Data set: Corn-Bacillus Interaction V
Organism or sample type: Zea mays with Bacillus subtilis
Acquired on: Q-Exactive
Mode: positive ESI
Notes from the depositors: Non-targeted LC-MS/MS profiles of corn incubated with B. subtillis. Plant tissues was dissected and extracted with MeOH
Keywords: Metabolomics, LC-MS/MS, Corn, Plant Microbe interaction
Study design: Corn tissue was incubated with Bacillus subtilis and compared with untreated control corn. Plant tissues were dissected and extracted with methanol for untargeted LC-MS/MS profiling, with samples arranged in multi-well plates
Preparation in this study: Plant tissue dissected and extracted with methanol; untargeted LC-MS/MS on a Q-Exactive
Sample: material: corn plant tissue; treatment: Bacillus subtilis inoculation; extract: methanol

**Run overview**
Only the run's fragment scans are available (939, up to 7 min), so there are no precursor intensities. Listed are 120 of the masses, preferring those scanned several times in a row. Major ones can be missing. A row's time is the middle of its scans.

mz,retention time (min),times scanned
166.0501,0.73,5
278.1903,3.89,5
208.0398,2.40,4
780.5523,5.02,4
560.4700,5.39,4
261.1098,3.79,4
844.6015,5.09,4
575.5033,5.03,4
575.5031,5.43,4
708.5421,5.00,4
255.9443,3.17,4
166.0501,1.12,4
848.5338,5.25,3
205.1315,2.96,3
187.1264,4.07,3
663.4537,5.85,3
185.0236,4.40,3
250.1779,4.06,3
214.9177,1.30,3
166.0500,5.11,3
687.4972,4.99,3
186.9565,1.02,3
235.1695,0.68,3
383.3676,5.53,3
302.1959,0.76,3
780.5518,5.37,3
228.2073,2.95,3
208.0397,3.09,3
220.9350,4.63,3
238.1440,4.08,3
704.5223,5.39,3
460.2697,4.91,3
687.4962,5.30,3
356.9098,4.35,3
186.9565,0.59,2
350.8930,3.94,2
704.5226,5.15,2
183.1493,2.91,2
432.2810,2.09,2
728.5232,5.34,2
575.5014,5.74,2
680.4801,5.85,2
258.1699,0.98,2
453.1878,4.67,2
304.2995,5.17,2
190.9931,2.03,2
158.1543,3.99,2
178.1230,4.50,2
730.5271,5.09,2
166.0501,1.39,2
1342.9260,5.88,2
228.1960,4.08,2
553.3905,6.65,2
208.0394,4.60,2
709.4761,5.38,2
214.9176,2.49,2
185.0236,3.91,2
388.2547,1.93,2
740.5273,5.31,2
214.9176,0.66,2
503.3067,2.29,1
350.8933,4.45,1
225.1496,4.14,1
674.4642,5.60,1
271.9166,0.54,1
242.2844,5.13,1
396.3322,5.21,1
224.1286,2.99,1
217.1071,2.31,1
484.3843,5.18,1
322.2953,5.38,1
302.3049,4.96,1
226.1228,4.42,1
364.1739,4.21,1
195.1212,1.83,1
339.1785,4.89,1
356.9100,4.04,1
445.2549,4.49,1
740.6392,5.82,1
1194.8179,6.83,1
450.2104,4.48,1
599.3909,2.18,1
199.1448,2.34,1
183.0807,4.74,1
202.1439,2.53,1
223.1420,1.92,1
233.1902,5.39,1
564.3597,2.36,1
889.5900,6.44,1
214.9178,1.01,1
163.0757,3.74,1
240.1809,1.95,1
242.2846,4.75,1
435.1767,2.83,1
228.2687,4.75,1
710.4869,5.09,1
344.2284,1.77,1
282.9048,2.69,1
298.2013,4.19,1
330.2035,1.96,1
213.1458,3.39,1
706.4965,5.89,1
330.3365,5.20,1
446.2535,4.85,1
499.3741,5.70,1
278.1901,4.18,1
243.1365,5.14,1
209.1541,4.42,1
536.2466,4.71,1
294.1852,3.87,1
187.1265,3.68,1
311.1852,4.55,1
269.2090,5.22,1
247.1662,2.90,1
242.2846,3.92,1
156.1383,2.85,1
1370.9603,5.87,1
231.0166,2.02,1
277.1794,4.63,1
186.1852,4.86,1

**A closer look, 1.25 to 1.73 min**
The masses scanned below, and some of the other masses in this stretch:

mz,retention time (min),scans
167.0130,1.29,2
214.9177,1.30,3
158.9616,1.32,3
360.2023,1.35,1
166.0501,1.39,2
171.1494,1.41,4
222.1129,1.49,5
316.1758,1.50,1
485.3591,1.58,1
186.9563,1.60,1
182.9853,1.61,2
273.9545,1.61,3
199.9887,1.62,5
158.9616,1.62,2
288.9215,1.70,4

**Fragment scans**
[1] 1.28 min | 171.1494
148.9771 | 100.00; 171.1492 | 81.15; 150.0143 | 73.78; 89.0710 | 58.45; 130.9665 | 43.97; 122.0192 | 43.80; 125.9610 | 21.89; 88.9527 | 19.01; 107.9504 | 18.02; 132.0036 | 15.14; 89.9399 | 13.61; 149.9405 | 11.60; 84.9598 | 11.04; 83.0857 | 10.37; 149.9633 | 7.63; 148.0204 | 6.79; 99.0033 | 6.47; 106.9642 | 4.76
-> Tentative composition C9H19N2O+. This scan alone may not settle the call. Much of the strong signal is not assigned to this ion.

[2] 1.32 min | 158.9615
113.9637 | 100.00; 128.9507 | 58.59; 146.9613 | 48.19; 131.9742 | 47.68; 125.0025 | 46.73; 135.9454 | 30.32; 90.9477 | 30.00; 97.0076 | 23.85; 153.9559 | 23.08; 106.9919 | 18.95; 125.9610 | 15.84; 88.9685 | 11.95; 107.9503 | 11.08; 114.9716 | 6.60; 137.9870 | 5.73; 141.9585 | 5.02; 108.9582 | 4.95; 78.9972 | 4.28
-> Reads as salt cluster ion.

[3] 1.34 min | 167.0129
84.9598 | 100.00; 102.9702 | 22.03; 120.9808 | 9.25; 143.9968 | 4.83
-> Probably not a sample metabolite as such: calcium adduct ion, CaC5H7N2O2+.

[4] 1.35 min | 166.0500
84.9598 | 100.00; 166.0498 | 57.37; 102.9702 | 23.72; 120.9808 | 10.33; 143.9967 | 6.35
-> Probably not a sample metabolite as such: calcium adduct ion, CaC2H12N3O3+.

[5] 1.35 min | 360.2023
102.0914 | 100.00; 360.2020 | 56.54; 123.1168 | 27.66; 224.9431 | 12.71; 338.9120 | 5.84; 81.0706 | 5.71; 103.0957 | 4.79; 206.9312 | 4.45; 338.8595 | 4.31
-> Tentative composition C17H30NO7+. This scan alone may not settle the call.
Fragment ions: m/z 81.0706 C6H9+; m/z 102.0914 C5H12NO+; m/z 123.1168 C9H15+; m/z 360.2020 C17H30NO7+ (precursor)

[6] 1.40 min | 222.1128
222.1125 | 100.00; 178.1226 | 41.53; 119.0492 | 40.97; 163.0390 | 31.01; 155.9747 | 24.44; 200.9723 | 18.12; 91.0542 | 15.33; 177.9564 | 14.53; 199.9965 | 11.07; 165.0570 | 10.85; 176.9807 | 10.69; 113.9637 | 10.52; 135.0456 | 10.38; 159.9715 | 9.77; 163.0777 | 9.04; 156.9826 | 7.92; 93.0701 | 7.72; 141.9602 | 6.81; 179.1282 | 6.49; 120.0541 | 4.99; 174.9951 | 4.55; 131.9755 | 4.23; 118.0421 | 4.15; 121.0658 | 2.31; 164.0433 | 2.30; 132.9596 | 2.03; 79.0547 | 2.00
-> The ion is C12H16NO3+.

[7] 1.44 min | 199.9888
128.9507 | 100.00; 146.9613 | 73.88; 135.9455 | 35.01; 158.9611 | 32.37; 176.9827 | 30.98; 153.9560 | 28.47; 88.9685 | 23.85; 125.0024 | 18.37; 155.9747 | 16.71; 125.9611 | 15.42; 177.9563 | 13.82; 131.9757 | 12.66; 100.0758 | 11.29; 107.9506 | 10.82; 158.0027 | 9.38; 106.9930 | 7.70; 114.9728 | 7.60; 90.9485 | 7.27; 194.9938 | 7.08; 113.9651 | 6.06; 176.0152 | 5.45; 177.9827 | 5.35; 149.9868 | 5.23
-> Reads as inorganic or metal-containing ion.

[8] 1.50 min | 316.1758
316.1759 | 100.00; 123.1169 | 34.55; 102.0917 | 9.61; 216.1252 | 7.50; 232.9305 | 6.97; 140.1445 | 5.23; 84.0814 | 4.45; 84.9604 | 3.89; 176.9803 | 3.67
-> Tentative composition C15H26NO6+. This scan alone may not settle the call.
Fragment ions: m/z 84.0814 C5H10N+; m/z 102.0917 C5H12NO+; m/z 123.1169 C9H15+; m/z 316.1759 C15H26NO6+ (precursor)
Possible structures for C15H22O6 [M+NH4]+ (probability): 14% 2-(hydroxymethyl)-6-(4-propylphenoxy)oxane-3,4,5-triol, CCCc1ccc(OC2OC(CO)C(O)C(O)C2O)cc1; 4% Phenethyl 4'-O-methylglucoside, COC1C(CO)OC(OCCc2ccccc2)C(O)C1O; 4% 3-Phenylpropyl beta-glucopyranoside, OCC1OC(OCCCc2ccccc2)C(O)C(O)C1O; 78% something else

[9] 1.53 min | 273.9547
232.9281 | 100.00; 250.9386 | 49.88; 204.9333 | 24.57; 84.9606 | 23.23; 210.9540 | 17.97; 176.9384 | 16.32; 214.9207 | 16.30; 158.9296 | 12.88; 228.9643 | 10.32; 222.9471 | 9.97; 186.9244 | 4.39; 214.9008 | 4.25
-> Reads as inorganic or metal-containing ion.

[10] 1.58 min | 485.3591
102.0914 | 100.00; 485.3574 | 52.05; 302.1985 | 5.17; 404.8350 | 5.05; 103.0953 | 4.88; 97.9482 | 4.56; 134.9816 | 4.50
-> Tentatively CC1(C)CC(OC(=O)CCC(=O)OC2CC(C)(C)N(CCO)C(C)(C)C2)CC(C)(C)N1CCO (C26H48N2O6, [M+H]+). This scan alone may not settle the call.
Fragment ions: m/z 102.0914 C5H12NO+; m/z 485.3574 C26H49N2O6+ (precursor)
Possible structures for C26H48N2O6 [M+H]+ (probability): 58% CC1(C)CC(OC(=O)CCC(=O)OC2CC(C)(C)N(CCO)C(C)(C)C2)CC(C)(C)N1CCO; 4% CCON1C(C)(C)CC(OC(=O)CCC(=O)OC2CC(C)(C)N(OCC)C(C)(C)C2)CC1(C)C; 38% something else

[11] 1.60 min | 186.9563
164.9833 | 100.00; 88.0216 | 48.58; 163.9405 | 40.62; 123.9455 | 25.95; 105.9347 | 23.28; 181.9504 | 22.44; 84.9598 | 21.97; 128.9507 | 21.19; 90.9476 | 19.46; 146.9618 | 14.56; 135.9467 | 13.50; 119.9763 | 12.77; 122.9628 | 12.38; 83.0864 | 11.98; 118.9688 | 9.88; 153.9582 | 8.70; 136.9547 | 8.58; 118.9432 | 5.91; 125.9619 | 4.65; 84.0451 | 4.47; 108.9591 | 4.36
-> Reads as inorganic or metal-containing ion.

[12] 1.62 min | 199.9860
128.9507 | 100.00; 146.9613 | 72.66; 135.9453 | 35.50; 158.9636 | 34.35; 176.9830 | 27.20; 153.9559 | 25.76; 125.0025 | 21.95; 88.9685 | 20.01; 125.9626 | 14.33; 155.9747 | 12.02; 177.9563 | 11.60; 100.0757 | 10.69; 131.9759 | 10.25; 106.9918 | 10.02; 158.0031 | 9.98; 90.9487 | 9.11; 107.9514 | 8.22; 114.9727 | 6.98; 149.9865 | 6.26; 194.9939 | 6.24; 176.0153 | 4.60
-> Reads as inorganic or metal-containing ion.

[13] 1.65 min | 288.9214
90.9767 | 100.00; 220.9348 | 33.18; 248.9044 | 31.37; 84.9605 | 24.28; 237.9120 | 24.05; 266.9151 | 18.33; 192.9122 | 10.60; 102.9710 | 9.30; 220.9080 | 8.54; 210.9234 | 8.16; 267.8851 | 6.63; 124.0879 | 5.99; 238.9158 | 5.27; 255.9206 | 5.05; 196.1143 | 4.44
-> Reads as inorganic or metal-containing ion.

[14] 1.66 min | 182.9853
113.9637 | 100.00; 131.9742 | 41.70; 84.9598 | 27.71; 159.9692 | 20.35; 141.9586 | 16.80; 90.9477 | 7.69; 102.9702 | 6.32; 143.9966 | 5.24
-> Reads as inorganic or metal-containing ion.

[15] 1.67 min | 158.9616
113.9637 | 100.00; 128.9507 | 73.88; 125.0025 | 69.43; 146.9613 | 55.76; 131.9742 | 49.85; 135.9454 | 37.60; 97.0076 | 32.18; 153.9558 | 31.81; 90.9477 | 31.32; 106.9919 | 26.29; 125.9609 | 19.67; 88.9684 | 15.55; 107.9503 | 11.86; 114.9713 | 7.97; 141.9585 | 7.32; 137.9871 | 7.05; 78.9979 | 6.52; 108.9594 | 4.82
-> Reads as salt cluster ion.

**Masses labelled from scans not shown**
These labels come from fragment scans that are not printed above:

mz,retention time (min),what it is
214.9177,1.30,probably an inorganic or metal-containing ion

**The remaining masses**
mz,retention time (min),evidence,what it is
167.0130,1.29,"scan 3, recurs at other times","probably a calcium adduct ion (perhaps background, or a peak's tail)"
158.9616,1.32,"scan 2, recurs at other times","probably a salt cluster ion (perhaps background, or a peak's tail)"
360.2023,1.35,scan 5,tentatively C17H30NO7+
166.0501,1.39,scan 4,probably a calcium adduct ion
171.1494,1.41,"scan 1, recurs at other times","tentatively C9H19N2O+ (the spectrum may be mixed) (perhaps background, or a peak's tail)"
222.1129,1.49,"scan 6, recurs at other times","probably C12H16NO3+ (perhaps background, or a peak's tail)"
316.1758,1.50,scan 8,tentatively C15H26NO6+
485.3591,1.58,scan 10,"tentatively CC1(C)CC(OC(=O)CCC(=O)OC2CC(C)(C)N(CCO)C(C)(C)C2)CC(C)(C)N1CCO, C26H48N2O6 [M+H]+, usually a lab contaminant"
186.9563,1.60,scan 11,probably an inorganic or metal-containing ion
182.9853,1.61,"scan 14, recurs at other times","probably an inorganic or metal-containing ion (perhaps background, or a peak's tail)"
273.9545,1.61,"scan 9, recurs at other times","probably an inorganic or metal-containing ion (perhaps background, or a peak's tail)"
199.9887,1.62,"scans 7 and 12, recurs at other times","probably an inorganic or metal-containing ion (perhaps background, or a peak's tail)"
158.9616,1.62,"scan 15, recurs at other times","probably a salt cluster ion (perhaps background, or a peak's tail)"
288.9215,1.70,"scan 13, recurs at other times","probably an inorganic or metal-containing ion (perhaps background, or a peak's tail)"